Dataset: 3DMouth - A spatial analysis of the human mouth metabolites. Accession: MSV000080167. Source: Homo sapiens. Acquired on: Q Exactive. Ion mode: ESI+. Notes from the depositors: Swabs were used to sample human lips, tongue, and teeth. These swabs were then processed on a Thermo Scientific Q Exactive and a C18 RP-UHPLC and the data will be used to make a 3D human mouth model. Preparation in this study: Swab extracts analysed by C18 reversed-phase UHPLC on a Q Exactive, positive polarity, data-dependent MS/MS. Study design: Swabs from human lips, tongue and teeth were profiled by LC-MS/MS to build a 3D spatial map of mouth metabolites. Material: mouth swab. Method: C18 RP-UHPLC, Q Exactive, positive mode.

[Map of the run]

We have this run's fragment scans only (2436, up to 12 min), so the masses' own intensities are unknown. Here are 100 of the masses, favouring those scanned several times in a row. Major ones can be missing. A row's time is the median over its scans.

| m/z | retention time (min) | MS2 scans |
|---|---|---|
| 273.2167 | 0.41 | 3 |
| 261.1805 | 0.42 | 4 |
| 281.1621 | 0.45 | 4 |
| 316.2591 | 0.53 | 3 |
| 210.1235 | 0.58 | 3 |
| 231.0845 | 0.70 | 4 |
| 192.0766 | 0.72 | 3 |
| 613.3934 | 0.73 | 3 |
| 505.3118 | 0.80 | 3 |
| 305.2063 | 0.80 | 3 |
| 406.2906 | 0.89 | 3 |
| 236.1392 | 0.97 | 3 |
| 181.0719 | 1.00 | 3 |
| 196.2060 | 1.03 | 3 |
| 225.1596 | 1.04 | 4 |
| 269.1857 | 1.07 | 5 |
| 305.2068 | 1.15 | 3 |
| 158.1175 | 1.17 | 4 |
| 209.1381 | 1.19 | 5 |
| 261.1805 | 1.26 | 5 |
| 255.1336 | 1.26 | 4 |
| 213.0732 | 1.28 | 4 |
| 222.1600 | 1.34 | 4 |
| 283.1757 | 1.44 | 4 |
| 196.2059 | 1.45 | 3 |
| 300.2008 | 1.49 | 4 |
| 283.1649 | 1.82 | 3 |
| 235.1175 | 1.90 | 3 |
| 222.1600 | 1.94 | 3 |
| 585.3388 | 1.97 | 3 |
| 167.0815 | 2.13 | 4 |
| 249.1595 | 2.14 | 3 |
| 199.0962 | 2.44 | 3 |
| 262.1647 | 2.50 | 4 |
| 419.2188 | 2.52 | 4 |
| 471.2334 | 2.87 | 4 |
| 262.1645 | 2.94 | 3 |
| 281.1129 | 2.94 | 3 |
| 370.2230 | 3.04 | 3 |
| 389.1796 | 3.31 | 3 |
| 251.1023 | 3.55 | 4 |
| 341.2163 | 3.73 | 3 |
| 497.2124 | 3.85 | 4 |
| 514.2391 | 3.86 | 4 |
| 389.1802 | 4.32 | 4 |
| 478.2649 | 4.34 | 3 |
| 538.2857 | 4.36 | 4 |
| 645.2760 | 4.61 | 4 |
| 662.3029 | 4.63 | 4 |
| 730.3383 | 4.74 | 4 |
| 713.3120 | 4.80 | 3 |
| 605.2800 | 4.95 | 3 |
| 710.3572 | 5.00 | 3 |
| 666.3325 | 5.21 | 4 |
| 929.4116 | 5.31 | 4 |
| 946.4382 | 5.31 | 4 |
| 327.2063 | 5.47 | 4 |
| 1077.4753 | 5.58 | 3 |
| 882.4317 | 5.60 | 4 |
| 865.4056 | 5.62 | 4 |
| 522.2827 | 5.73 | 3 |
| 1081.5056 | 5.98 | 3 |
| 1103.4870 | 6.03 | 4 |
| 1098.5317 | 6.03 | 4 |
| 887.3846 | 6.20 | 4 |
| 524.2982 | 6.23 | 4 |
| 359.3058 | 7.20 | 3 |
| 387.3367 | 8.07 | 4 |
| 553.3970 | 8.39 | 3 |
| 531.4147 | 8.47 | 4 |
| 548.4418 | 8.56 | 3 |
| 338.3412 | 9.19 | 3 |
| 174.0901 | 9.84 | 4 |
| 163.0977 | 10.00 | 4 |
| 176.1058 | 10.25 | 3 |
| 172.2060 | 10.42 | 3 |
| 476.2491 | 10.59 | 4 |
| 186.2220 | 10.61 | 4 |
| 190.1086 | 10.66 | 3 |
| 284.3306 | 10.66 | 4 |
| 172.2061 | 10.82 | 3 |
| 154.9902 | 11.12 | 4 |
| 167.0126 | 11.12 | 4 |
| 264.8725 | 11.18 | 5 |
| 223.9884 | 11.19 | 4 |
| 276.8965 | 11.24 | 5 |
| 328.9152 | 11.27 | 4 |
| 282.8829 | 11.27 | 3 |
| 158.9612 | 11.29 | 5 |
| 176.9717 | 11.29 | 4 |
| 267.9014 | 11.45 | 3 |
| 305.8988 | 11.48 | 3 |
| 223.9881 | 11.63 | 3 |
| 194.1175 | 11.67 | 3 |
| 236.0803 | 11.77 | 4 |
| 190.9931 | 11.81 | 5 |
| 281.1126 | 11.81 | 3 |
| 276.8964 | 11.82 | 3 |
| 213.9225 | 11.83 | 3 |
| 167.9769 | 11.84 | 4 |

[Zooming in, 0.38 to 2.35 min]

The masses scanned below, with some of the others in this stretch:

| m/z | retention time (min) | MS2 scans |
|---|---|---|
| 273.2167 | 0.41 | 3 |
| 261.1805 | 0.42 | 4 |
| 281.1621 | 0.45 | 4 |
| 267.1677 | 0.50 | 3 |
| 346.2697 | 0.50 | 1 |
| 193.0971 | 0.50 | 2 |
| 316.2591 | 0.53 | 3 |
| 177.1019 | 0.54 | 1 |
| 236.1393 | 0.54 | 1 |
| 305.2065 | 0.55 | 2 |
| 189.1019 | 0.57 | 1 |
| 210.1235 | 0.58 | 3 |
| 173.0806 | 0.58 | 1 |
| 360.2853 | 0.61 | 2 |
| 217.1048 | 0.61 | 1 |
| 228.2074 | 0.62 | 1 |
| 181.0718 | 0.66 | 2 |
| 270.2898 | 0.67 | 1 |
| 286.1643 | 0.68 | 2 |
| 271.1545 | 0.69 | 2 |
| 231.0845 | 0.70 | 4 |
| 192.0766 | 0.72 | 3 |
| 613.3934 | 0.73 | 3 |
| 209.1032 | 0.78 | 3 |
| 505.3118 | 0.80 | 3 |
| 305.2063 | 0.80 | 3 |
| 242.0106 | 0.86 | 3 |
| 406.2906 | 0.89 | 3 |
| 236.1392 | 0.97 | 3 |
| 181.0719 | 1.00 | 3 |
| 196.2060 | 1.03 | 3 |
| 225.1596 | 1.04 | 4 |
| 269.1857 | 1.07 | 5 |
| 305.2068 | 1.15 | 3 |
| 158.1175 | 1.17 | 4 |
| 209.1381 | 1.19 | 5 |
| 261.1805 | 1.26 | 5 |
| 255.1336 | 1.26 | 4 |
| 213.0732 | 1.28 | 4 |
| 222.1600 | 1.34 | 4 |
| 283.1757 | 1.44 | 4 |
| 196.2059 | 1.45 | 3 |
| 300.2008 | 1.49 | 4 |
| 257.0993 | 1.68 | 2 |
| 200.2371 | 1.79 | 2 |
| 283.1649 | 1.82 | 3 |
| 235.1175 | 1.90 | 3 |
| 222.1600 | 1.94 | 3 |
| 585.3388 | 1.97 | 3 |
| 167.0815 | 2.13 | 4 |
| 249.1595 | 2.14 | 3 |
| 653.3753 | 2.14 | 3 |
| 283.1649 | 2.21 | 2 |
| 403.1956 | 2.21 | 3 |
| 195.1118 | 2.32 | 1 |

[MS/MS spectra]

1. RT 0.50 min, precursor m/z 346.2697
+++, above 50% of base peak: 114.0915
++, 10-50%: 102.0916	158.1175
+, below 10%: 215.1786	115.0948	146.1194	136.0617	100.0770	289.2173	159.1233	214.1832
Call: Tentative composition C22H36NO2+.
Annotated peaks: 215.1786 = C16H23+; 158.1175 = C8H16NO2+; 146.1194 = C7H16NO2+; 114.0915 = C6H12NO+; 102.0916 = C5H12NO+

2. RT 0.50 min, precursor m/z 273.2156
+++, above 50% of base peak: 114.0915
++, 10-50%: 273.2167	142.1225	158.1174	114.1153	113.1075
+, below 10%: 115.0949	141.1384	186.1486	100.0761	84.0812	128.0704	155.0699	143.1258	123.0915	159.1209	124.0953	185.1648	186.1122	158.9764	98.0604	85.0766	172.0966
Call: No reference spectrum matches. Candidate ion formulas, none certain: C14H29N2O3+, score 0.16. Low-mass fragments fit 141.1384 C8H17N2+, 113.1075 C6H13N2+, 84.0812 C5H10N+.

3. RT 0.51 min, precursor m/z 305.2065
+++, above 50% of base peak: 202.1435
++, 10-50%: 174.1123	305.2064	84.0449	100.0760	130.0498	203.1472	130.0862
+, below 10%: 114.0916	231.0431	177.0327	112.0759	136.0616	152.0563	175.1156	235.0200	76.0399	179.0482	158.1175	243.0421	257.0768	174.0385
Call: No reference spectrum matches. Candidate ion formulas, none certain: C14H29N2O5+, score 0.25.

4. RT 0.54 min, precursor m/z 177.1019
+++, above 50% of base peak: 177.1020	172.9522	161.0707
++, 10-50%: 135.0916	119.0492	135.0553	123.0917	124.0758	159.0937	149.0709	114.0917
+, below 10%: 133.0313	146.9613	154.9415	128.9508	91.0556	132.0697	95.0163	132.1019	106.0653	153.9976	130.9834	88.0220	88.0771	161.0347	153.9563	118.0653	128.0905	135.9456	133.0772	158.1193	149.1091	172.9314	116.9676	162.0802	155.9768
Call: Ion C10H13N2O+, likely [M+H]+ of C10H12N2O; structure open.
Annotated peaks: 177.1020 = precursor; 161.0707 = C9H9N2O+; 159.0937 = C10H11N2+; 149.1091 = C9H13N2+; 149.0709 = C8H9N2O+; 135.0916 = C8H11N2+; 135.0553 = C7H7N2O+; 133.0772 = C8H9N2+; 124.0758 = C7H10NO+; 123.0917 = C7H11N2+; 119.0492 = C8H7O+; 118.0653 = C8H8N+; 106.0653 = C7H8N+; 91.0556 = C7H7+; 88.0771 = C4H10NO+

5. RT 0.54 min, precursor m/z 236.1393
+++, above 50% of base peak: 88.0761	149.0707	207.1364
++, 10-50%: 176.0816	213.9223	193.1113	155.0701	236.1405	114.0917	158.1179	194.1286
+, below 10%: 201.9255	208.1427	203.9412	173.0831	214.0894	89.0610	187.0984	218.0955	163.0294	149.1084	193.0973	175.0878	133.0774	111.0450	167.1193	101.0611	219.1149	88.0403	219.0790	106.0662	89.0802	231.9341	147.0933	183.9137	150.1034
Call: Ion C12H18N3O2+, likely [M+H]+ of C12H17N3O2; structure open. This scan alone may not settle the call.
Ranked candidates for C12H17N3O2 [M+H]+: N-(3-amino-4-methylphenyl)morpholine-4-carboxamide, Cc1ccc(NC(=O)N2CCOCC2)cc1N 0.21; N-(5-amino-2-methylphenyl)morpholine-4-carboxamide, Cc1ccc(N)cc1NC(=O)N1CCOCC1 0.04; other 0.75
Annotated peaks: 236.1405 = precursor; 194.1286 = C10H16N3O+; 193.0973 = C10H13N2O2+; 176.0816 = C9H10N3O+; 158.1179 = C8H16NO2+; 149.1084 = C9H13N2+; 149.0707 = C8H9N2O+; 114.0917 = C6H12NO+; 88.0761 = C4H10NO+

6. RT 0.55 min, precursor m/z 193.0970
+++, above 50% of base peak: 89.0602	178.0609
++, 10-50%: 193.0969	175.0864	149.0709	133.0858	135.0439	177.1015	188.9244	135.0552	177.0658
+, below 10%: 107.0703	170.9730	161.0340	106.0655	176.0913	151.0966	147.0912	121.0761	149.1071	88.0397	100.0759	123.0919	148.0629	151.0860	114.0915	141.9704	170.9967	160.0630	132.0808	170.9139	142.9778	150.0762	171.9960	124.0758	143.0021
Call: Ion C10H13N2O2+, likely [M+H]+ of C10H12N2O2; structure open.
Annotated peaks: 193.0969 = precursor; 177.0658 = C9H9N2O2+; 175.0864 = C10H11N2O+; 149.1071 = C9H13N2+; 149.0709 = C8H9N2O+; 147.0912 = C9H11N2+; 135.0552 = C7H7N2O+; 135.0439 = C8H7O2+; 121.0761 = C7H9N2+; 106.0655 = C7H8N+; 88.0397 = C3H6NO2+

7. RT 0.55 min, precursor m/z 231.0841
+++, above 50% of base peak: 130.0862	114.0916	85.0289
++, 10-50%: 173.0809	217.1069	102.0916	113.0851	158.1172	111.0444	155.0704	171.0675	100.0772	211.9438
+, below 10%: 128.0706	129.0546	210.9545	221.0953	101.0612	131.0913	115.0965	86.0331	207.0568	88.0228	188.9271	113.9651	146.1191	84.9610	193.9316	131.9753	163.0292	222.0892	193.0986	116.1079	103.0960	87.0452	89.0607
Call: Tentative composition C9H12N4NaO2+. This scan alone may not settle the call.
Annotated peaks: 171.0675 = C9H7N4+; 128.0706 = C6H10NO2+; 114.0916 = C6H12NO+; 111.0444 = C6H7O2+; 101.0612 = C5H9O2+; 100.0772 = C5H10NO+; 85.0289 = C4H5O2+

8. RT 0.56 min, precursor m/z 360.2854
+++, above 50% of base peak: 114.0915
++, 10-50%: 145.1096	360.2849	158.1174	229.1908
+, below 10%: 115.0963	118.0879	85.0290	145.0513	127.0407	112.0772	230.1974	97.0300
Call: Tentative composition C18H38N3O4+.
Annotated peaks: 360.2849 = precursor; 229.1908 = C12H25N2O2+; 158.1174 = C8H16NO2+; 145.0513 = C6H9O4+; 118.0879 = C5H12NO2+; 114.0915 = C6H12NO+; 85.0290 = C4H5O2+

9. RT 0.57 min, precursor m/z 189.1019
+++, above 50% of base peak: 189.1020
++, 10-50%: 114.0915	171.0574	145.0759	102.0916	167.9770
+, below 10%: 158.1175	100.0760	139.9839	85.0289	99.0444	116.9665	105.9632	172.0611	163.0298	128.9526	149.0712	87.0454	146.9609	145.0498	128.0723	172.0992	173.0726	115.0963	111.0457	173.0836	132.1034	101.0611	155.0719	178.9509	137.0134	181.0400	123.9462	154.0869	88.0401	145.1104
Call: Tentative composition C11H13N2O+. This scan alone may not settle the call.

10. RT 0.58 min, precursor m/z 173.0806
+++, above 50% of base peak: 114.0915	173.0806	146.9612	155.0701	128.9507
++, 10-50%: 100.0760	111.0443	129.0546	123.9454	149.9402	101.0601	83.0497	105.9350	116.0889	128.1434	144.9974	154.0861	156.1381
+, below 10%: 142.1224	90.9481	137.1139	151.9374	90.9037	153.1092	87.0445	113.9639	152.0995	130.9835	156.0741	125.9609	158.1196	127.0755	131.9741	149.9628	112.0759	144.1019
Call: Ion formula C8H13O4+; adduct and structure open. This scan alone may not settle the call. Much of the strong signal is not assigned to this ion.

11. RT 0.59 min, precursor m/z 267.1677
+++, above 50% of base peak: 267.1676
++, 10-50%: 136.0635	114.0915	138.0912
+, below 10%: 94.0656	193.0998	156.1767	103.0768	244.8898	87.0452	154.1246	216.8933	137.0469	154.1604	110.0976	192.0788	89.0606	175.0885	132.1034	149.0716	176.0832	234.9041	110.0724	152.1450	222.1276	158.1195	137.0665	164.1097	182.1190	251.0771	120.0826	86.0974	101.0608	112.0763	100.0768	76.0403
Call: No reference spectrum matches. Candidate ion formulas, none certain: C14H23N2O3+, score 0.12. Low-mass fragments fit 156.1767 C10H22N+, 154.1604 C10H20N+, 110.0976 C7H12N+, 87.0452 C4H7O2+.

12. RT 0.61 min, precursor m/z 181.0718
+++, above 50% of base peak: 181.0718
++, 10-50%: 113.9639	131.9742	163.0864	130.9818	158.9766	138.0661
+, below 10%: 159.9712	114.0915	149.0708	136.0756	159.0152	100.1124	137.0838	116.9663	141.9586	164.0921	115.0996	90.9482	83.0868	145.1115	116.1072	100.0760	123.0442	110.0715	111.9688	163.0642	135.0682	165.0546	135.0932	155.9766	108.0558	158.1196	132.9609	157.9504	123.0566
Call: Ion C7H9N4O2+, likely [M+H]+ of C7H8N4O2; structure open.

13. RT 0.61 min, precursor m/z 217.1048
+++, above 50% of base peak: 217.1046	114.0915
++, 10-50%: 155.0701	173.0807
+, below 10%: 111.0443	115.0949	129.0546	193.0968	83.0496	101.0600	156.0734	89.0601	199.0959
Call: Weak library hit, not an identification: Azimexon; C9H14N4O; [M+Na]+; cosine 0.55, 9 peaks. Candidate ion formulas, none certain: C9H14N4NaO+, score 0.30.

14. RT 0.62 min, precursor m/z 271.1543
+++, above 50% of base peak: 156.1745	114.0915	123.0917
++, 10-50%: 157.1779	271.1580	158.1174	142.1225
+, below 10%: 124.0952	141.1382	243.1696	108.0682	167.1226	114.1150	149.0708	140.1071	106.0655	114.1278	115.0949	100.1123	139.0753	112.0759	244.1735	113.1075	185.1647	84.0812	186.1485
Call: Tentative composition C15H19N4O+.
Ranked candidates for C15H18N4O [M+H]+: 1,3-bis(5-amino-2-methylphenyl)urea, Cc1ccc(N)cc1NC(=O)Nc1cc(N)ccc1C 0.45; 1,3-bis(3-amino-4-methylphenyl)urea, Cc1ccc(NC(=O)Nc2ccc(C)c(N)c2)cc1N 0.05; 1,3-bis(3-amino-2-methylphenyl)urea, Cc1c(N)cccc1NC(=O)Nc1cccc(N)c1C 0.03; other 0.47
Annotated peaks: 271.1580 = precursor; 149.0708 = C8H9N2O+; 140.1071 = C8H14NO+; 123.0917 = C7H11N2+; 114.0915 = C6H12NO+; 106.0655 = C7H8N+

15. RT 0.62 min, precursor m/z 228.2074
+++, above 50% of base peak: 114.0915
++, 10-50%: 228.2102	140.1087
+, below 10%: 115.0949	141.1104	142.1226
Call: Tentative composition C12H26N3O+.
Annotated peaks: 228.2102 = precursor; 140.1087 = C8H14NO+; 114.0915 = C6H12NO+

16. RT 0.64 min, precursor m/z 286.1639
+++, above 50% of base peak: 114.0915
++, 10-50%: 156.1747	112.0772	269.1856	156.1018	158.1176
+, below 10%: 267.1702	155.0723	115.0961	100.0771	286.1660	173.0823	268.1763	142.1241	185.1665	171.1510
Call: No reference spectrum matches. Candidate ion formulas, none certain: C14H24NO5+, score 0.59. Assuming C14H24NO5+: assigned product ions: 158.1176 C8H16NO2+, 156.1747 C10H22N+, 156.1018 C8H14NO2+, 114.0915 C6H12NO+, 112.0772 C6H10NO+, 100.0771 C5H10NO+.

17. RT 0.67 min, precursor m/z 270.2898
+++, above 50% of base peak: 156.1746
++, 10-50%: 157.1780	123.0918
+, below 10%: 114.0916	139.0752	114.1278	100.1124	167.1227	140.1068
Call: Tentative composition C16H36N3+.
Annotated peaks: 156.1746 = C10H22N+

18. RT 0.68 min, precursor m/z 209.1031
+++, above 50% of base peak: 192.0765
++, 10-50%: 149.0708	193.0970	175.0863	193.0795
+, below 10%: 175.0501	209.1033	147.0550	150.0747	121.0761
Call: Ion C9H13N4O2+, likely [M+H]+ of C9H12N4O2; structure open.
Ranked candidates for C9H12N4O2 [M+H]+: [3-(carbamoylamino)-4-methylphenyl]urea, Cc1ccc(NC(N)=O)cc1NC(N)=O 0.41; [3-(carbamoylamino)-2-methylphenyl]urea, Cc1c(NC(N)=O)cccc1NC(N)=O 0.03; other 0.56
Annotated peaks: 209.1033 = precursor; 192.0765 = C9H10N3O2+; 149.0708 = C8H9N2O+

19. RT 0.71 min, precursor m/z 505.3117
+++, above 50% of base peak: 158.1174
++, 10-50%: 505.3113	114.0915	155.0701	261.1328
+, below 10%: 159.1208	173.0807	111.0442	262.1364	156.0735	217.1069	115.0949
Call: Tentative composition C24H45N2O9+.
Annotated peaks: 505.3113 = precursor; 261.1328 = C12H21O6+; 173.0807 = C8H13O4+; 158.1174 = C8H16NO2+; 114.0915 = C6H12NO+

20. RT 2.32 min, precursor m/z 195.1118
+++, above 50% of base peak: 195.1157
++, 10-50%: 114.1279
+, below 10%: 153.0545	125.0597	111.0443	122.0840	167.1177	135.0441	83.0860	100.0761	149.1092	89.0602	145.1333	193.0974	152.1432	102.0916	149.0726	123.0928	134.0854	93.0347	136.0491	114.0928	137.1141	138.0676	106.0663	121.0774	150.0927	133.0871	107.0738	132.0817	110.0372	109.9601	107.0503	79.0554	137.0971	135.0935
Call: Tentative composition C10H15N2O2+. This spectrum alone may not be enough to confirm it.
Ranked candidates for C10H14N2O2 [M+H]+: 4-(5,6-dimethylpyrazin-2-yl)butanoic acid, Cc1ncc(CCCC(=O)O)nc1C 0.06; Cc1cnc(C)c(CCCC(=O)O)n1 (in silico) 0.05; other 0.89
Annotated peaks: 167.1177 = C9H15N2O+; 150.0927 = C9H12NO+; 149.1092 = C9H13N2+; 149.0726 = C8H9N2O+; 137.0971 = C9H13O+; 135.0935 = C8H11N2+; 135.0441 = C8H7O2+; 132.0817 = C9H10N+; 125.0597 = C7H9O2+; 123.0928 = C7H11N2+; 121.0774 = C7H9N2+; 114.0928 = C6H12NO+; 111.0443 = C6H7O2+; 107.0503 = C7H7O+; 106.0663 = C7H8N+; 102.0916 = C5H12NO+; 100.0761 = C5H10NO+; 93.0347 = C6H5O+; 83.0860 = C6H11+; 79.0554 = C6H7+

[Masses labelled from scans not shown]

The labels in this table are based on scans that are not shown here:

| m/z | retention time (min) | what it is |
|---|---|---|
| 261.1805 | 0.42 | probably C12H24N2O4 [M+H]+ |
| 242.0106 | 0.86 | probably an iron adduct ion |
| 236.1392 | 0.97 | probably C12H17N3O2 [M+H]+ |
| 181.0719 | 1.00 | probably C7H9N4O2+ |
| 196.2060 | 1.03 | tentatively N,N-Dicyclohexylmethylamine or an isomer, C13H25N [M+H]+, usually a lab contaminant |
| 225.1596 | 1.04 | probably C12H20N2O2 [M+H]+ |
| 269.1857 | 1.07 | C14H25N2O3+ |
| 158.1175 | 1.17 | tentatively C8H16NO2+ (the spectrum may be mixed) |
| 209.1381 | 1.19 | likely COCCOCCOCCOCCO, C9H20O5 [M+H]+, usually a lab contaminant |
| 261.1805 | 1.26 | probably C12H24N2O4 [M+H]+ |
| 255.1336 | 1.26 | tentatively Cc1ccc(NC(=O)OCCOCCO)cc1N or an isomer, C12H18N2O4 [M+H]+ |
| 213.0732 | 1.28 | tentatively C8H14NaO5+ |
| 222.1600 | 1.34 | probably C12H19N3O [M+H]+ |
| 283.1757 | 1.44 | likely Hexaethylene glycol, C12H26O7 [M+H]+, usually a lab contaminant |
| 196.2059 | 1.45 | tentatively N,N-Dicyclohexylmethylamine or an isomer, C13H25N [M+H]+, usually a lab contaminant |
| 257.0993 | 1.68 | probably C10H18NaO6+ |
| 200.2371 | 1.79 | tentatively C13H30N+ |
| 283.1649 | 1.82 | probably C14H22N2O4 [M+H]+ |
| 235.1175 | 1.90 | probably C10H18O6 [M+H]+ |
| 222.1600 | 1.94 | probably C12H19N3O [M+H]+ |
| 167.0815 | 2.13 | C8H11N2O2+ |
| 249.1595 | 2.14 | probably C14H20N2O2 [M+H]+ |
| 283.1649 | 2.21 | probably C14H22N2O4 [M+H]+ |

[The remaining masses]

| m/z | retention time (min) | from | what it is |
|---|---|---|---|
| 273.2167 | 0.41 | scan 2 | not assigned |
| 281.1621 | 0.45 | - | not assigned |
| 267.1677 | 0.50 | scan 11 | not assigned |
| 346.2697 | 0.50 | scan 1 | tentatively C22H36NO2+ |
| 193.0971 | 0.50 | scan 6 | probably C10H12N2O2 [M+H]+ |
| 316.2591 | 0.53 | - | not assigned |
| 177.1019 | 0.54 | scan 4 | probably C10H12N2O [M+H]+ |
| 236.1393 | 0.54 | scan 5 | probably C12H17N3O2 [M+H]+ |
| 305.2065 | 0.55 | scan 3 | not assigned |
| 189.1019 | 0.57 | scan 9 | tentatively C11H13N2O+ |
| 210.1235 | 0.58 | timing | probably [M+NH4]+ of the molecule that gives 193.0971 (C10H12N2O2) |
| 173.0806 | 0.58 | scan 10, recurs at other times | probably C8H13O4+ (the spectrum may be mixed) (perhaps background, or a peak's tail) |
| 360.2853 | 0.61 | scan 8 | tentatively C18H38N3O4+ |
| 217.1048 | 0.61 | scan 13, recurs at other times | not assigned (perhaps background, or a peak's tail) |
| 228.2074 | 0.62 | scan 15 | tentatively C12H26N3O+ |
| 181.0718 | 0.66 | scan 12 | probably C7H8N4O2 [M+H]+ |
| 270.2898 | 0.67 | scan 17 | tentatively C16H36N3+ |
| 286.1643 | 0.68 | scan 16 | not assigned |
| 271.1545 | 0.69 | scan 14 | tentatively C15H19N4O+ |
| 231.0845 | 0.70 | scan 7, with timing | probably [M+Na]+ of the molecule that gives 209.1032 (C9H12N4O2) |
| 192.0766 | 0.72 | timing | probably [M+H-NH3]+ of the molecule that gives 209.1032 (C9H12N4O2) |
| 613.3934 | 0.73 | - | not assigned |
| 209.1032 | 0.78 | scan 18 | probably C9H12N4O2 [M+H]+ |
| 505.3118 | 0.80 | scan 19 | tentatively C24H45N2O9+ |
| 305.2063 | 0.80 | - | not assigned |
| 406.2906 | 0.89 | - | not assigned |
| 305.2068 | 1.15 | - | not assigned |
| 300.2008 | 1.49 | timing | probably [M+NH4]+ of the molecule that gives 283.1757 (likely Hexaethylene glycol), usually a lab contaminant |
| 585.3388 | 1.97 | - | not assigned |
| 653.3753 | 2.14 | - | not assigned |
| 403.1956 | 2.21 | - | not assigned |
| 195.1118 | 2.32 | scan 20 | tentatively C10H15N2O2+ |

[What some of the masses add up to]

- At 0.50 min, 2 masses probably come from one molecule, C10H12N2O2: 193.0971 [M+H]+ and 210.1235 [M+NH4]+.
- At 0.78 min, 3 masses probably come from one molecule, C9H12N4O2: 209.1032 [M+H]+, 231.0845 [M+Na]+ and 192.0766 [M+H-NH3]+.
- At 1.44 min, 2 masses probably come from one molecule, likely Hexaethylene glycol (C12H26O7), usually a lab contaminant: 283.1757 [M+H]+ and 300.2008 [M+NH4]+.